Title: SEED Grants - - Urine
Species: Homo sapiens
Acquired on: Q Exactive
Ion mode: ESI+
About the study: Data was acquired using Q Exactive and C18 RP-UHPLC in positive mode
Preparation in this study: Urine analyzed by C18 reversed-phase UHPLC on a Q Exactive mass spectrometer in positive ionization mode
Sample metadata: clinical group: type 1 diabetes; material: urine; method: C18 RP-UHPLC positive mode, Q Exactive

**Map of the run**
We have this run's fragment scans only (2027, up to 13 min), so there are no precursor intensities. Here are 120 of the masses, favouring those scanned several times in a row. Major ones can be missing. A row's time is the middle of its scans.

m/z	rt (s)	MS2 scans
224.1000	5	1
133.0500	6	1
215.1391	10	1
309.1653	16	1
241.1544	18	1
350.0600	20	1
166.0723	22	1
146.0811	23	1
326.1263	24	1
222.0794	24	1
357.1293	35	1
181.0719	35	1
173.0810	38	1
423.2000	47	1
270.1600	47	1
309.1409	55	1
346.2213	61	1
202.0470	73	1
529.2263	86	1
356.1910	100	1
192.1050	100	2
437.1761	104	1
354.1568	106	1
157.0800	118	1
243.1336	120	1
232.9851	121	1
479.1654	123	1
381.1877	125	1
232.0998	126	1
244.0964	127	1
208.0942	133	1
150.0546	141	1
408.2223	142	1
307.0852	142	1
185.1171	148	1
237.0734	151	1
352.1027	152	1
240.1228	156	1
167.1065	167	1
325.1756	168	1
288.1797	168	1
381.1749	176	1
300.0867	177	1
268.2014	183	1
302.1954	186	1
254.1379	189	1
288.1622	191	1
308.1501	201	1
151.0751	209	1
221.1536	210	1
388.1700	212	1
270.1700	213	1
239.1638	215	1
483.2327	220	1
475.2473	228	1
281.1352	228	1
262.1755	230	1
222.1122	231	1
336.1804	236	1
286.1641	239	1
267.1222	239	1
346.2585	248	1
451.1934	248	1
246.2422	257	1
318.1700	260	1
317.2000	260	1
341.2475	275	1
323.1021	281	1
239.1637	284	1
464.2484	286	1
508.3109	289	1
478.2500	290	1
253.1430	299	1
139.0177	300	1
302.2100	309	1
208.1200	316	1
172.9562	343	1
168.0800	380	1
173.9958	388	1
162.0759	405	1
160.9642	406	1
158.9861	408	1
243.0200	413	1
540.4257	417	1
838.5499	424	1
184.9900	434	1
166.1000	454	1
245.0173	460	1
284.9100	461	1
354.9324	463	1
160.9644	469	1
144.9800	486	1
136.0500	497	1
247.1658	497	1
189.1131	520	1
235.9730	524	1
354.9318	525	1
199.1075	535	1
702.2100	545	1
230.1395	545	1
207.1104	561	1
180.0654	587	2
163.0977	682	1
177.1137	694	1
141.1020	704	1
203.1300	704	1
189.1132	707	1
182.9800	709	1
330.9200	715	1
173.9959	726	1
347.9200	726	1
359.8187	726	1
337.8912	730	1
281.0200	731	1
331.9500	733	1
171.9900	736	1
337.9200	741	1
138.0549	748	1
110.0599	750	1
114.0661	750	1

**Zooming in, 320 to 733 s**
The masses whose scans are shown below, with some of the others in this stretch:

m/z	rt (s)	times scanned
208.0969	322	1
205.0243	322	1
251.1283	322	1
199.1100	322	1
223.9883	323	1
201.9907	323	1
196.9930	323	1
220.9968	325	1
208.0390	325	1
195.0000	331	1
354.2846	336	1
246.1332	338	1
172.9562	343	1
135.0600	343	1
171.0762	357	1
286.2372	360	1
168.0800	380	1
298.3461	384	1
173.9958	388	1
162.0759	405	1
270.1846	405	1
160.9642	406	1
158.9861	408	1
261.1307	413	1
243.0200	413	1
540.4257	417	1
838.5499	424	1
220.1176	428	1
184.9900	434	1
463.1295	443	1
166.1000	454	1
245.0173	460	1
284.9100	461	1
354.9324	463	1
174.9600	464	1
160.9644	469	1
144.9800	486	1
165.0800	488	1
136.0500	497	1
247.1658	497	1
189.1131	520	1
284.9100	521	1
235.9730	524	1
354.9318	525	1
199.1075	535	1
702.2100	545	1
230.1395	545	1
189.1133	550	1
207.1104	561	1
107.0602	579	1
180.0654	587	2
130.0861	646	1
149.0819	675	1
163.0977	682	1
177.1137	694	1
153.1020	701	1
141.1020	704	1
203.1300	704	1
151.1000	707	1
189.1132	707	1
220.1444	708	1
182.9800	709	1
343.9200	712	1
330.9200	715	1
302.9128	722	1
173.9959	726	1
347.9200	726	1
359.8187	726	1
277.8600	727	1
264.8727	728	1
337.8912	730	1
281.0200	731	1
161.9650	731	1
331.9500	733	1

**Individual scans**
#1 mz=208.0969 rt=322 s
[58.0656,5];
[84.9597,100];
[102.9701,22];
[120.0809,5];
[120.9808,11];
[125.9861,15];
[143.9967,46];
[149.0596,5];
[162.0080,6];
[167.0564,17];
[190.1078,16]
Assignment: Likely calcium adduct ion: CaC5H18N3O3+. (p = 0.60)

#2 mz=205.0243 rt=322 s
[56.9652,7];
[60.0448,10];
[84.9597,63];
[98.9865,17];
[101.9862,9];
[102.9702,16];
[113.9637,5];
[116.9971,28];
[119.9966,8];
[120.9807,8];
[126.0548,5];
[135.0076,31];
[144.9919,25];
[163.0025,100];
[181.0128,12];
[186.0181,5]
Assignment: Likely calcium adduct ion: CaC3H9N4O4+. (p = 0.82)

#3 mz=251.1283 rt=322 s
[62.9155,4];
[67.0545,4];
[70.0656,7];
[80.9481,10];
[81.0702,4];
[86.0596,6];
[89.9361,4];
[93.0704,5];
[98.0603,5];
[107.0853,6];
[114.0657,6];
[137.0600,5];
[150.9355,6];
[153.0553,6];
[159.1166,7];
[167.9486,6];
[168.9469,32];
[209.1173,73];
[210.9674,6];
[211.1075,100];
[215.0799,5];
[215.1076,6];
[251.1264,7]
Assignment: Tentative composition C14H19O4+. This scan alone may not settle the call. Some main peaks are unassigned, so the spectrum may be mixed.

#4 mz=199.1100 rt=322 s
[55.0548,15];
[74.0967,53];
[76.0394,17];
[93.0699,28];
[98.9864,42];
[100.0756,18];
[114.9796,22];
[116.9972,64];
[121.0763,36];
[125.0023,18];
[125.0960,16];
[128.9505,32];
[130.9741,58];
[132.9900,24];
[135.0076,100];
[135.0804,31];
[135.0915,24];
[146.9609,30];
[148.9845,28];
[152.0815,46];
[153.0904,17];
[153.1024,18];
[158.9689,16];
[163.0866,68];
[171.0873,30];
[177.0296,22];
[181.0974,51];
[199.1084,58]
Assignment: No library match. No confident formula. By mass alone: 135.0804 C9H11O+, 125.0960 C8H13O+, 121.0763 C7H9N2+, 93.0699 C7H9+, 74.0967 C4H12N+, 55.0548 C4H7+.

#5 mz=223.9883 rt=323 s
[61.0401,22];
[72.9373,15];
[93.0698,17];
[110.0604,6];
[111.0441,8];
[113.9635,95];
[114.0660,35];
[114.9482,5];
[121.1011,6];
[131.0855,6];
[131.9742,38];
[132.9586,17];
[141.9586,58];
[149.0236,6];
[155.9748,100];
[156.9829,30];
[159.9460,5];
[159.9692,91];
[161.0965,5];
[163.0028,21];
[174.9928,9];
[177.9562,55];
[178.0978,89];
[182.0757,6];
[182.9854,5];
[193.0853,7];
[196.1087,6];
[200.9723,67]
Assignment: Reads as inorganic or metal-containing ion. (p = 0.80)

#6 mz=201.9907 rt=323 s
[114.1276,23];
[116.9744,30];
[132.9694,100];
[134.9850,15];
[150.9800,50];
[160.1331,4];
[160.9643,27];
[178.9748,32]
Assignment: Reads as inorganic or metal-containing ion. (p = 0.80)

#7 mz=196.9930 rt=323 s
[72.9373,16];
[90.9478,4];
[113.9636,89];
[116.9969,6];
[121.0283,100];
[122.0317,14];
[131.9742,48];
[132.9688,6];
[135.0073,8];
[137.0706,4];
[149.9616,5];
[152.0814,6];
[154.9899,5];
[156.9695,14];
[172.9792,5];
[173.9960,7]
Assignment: Likely iron adduct ion: FeC4H13O3S+. (p = 0.79)

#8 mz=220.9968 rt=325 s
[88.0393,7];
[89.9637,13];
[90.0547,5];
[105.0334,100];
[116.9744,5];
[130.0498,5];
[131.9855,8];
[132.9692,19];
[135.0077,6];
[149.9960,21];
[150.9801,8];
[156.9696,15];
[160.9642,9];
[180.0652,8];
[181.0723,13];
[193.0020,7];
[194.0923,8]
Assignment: Likely iron adduct ion: FeC3H9N4O4+. This scan alone may not settle the call. (p = 0.82)

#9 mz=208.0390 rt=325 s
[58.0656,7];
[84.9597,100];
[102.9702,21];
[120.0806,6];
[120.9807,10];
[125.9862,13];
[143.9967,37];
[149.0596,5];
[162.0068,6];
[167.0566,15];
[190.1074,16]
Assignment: Likely calcium adduct ion: CaC7H10N3O2+. (p = 0.80)

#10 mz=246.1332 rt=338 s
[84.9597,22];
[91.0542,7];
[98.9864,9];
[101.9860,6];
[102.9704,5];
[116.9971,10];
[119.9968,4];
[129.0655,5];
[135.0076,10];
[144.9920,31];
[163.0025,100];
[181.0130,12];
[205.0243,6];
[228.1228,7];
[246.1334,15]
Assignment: Tentative composition C11H20NO5+. The call may need more than this one scan. Some main peaks are unassigned, so the spectrum may be mixed.

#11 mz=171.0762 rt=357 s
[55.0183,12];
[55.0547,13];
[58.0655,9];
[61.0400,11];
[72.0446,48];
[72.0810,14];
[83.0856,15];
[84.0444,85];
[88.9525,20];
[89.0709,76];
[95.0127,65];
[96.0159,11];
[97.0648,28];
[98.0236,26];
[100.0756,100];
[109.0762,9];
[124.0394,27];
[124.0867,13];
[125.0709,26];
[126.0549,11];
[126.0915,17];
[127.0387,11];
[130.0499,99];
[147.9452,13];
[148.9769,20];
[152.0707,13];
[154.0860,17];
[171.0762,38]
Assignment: Ion formula C7H11N2O3+; adduct and structure open. (p = 1.00).
Peaks: 55.0183 C3H3O+; 55.0547 C4H7+; 58.0655 C3H8N+; 72.0446 C3H6NO+; 72.0810 C4H10N+; 83.0856 C6H11+; 84.0444 C4H6NO+; 89.0709 C3H9N2O+; 95.0127 C5H3O2+; 97.0648 C6H9O+; 98.0236 C4H4NO2+; 100.0756 C5H10NO+; 109.0762 C6H9N2+; 124.0394 C6H6NO2+; 125.0709 C6H9N2O+; 126.0549 C6H8NO2+; 127.0387 C6H7O3+; 130.0499 C5H8NO3+; 171.0762 C7H11N2O3+ precursor

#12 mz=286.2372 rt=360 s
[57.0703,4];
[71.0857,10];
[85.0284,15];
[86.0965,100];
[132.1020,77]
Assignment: [M+H]+ of C16H31NO3; a weak lead is 2-(decanoylamino)hexanoic acid, CCCCCCCCCC(=O)NC(CCCC)C(=O)O or something close to it. (p = 0.51). Likely class: Carboxylic acids and derivatives.
Peaks: 57.0703 C4H9+; 71.0857 C5H11+; 85.0284 C4H5O2+; 86.0965 C5H12N+; 132.1020 C6H14NO2+

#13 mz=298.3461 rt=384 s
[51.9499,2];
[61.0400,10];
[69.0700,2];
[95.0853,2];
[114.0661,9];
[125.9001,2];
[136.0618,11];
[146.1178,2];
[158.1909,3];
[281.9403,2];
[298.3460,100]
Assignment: Tentative composition C20H44N+.

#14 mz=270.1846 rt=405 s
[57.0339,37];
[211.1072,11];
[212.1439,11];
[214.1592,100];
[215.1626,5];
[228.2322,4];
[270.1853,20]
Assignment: Ion C18H24NO+, likely [M+H]+ of C18H23NO; structure open. (p = 0.94).
Peaks: 57.0339 C3H5O+; 212.1439 C15H18N+; 214.1592 C15H20N+; 270.1853 C18H24NO+ precursor

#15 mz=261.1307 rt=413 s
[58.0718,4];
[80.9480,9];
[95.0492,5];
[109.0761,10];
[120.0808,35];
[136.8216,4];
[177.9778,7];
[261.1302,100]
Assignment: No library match. Candidate ion formulas, none certain: C8H17N6O4+, score 0.10. By mass alone: 120.0808 C8H10N+, 109.0761 C6H9N2+, 95.0492 C6H7O+.

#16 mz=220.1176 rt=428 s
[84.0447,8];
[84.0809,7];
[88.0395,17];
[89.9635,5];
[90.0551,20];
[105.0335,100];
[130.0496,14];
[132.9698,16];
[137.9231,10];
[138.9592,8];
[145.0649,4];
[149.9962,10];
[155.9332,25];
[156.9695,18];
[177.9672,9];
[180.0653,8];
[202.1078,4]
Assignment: Ion C9H18NO5+, likely [M+H]+ of C9H17NO5; structure open. (p = 0.92).
Ranked candidates for C9H17NO5 [M+H]+: pantothenic acid, CC(C)(CO)C(O)C(=O)NCCC(=O)O: 0.08; 2-[(2,4-dihydroxy-3,3-dimethylbutanoyl)amino]propanoic acid, CC(NC(=O)C(O)C(C)(C)CO)C(=O)O: 0.05; none of these: 0.87
Peaks: 84.0447 C4H6NO+; 84.0809 C5H10N+; 88.0395 C3H6NO2+; 90.0551 C3H8NO2+; 105.0335 C7H5O+; 130.0496 C5H8NO3+; 202.1078 C9H16NO4+

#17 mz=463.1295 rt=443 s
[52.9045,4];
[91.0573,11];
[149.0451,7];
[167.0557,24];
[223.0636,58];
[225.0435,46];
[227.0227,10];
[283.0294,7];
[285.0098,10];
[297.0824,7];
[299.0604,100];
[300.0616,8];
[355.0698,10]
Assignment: Reads as siloxane background ion. (p = 0.92)

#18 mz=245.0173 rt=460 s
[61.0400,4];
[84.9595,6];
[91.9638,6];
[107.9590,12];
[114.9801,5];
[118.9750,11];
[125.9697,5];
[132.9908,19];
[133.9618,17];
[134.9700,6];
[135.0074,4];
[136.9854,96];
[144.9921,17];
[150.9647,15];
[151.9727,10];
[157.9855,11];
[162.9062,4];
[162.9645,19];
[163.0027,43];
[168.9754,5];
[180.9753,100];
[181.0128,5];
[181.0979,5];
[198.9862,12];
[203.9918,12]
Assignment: Reads as inorganic or metal-containing ion. (p = 0.80)

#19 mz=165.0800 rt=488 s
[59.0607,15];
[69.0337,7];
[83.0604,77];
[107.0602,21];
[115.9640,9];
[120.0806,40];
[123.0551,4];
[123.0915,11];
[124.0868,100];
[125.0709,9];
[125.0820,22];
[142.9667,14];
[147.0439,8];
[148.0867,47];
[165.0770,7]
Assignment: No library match. No confident formula. By mass alone: 120.0806 C8H10N+, 59.0607 C2H7N2+.

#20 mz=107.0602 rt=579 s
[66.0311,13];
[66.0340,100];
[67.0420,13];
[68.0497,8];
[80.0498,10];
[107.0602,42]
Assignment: Ion formula C6H7N2+; adduct and structure open. (p = 0.98).
Peaks: 66.0340 C4H4N+; 68.0497 C4H6N+; 80.0498 C5H6N+; 107.0602 C6H7N2+ precursor

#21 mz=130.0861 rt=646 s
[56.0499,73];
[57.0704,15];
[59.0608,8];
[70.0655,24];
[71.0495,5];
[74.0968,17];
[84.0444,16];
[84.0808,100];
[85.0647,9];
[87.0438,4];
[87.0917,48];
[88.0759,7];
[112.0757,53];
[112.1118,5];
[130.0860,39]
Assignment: Ion C6H12NO2+, likely [M+H]+ of C6H11NO2; structure open. (p = 0.87).
Peaks: 56.0499 C3H6N+; 57.0704 C4H9+; 70.0655 C4H8N+; 71.0495 C4H7O+; 74.0968 C4H12N+; 84.0444 C4H6NO+; 84.0808 C5H10N+; 85.0647 C5H9O+; 87.0438 C4H7O2+; 88.0759 C4H10NO+; 112.0757 C6H10NO+; 130.0860 C6H12NO2+ precursor

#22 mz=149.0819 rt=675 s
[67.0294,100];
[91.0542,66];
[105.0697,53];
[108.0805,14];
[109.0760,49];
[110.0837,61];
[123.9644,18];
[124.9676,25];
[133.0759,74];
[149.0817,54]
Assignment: Ion formula C7H9N4+; adduct and structure open.

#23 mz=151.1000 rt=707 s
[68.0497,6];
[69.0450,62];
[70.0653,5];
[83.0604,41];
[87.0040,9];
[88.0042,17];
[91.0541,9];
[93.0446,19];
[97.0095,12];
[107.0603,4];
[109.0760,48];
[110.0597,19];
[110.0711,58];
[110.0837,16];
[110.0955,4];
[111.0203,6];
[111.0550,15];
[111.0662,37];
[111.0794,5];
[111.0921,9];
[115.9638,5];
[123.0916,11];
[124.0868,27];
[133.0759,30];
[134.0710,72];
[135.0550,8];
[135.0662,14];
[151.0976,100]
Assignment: Ion formula C7H11N4+; adduct and structure open. (p = 0.92).
Peaks: 68.0497 C4H6N+; 69.0450 C3H5N2+; 70.0653 C4H8N+; 83.0604 C4H7N2+; 93.0446 C5H5N2+; 107.0603 C6H7N2+; 109.0760 C6H9N2+; 110.0711 C5H8N3+; 111.0662 C4H7N4+; 111.0921 C6H11N2+; 124.0868 C6H10N3+; 134.0710 C7H8N3+; 135.0662 C6H7N4+; 151.0976 C7H11N4+ precursor

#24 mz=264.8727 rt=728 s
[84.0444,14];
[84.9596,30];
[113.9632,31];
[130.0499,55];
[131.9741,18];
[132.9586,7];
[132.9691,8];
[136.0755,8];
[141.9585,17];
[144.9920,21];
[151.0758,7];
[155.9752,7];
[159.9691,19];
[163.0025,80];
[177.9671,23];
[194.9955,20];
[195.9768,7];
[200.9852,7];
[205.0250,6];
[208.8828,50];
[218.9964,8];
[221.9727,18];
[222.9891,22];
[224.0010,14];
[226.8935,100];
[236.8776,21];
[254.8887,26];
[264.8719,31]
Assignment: Reads as inorganic or metal-containing ion. This scan alone may not settle the call. (p = 0.76)

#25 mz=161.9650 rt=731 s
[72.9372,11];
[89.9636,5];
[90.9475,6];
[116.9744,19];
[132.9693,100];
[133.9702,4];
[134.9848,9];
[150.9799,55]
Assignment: Reads as inorganic or metal-containing ion. (p = 0.80)

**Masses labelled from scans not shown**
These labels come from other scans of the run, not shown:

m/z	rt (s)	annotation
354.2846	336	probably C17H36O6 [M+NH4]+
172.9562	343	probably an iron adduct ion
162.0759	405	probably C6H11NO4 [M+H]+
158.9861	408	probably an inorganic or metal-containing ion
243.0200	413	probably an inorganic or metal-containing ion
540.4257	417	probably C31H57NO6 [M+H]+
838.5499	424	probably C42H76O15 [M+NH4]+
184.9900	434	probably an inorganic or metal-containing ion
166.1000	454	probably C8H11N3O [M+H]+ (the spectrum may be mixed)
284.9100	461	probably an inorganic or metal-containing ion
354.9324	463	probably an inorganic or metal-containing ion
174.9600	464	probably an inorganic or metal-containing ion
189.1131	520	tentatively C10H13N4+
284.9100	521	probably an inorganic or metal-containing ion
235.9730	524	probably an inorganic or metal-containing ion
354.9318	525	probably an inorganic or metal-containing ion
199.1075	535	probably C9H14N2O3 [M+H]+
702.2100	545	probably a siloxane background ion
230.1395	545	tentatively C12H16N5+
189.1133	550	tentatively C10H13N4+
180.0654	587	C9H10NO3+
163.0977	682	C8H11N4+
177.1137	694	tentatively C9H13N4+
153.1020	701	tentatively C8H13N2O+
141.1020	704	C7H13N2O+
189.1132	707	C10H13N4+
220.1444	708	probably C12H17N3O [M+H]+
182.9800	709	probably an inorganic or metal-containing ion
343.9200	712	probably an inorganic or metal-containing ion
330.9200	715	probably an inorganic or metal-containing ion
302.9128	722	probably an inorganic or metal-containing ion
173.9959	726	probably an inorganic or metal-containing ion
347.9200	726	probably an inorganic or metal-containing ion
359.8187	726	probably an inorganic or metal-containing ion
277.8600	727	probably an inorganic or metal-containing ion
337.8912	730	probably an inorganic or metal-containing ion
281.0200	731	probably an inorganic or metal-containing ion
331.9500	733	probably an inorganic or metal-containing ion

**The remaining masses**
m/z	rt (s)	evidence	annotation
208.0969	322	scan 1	probably a calcium adduct ion
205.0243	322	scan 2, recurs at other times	probably a calcium adduct ion (perhaps background, or a peak's tail)
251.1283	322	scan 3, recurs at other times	tentatively C14H19O4+ (the spectrum may be mixed) (perhaps background, or a peak's tail)
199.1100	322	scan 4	not assigned
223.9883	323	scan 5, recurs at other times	probably an inorganic or metal-containing ion (perhaps background, or a peak's tail)
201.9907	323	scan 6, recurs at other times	probably an inorganic or metal-containing ion (perhaps background, or a peak's tail)
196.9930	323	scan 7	probably an iron adduct ion
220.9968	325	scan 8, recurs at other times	probably an iron adduct ion (perhaps background, or a peak's tail)
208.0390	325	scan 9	probably a calcium adduct ion
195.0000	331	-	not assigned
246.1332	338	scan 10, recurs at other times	tentatively C11H20NO5+ (the spectrum may be mixed) (perhaps background, or a peak's tail)
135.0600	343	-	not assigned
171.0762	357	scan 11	C7H11N2O3+
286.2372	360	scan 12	tentatively 2-(decanoylamino)hexanoic acid or an isomer, C16H31NO3 [M+H]+
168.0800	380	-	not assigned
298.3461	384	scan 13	tentatively C20H44N+
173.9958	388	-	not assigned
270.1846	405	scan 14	probably C18H23NO [M+H]+
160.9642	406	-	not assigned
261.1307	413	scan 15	not assigned
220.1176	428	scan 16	probably C9H17NO5 [M+H]+
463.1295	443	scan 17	probably a siloxane background ion
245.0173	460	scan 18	probably an inorganic or metal-containing ion
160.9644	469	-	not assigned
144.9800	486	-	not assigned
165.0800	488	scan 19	not assigned
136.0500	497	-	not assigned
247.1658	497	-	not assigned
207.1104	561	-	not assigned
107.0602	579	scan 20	C6H7N2+
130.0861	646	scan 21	probably C6H11NO2 [M+H]+
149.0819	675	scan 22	probably C7H9N4+
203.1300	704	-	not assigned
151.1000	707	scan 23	C7H11N4+
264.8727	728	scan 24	probably an inorganic or metal-containing ion
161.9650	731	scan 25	probably an inorganic or metal-containing ion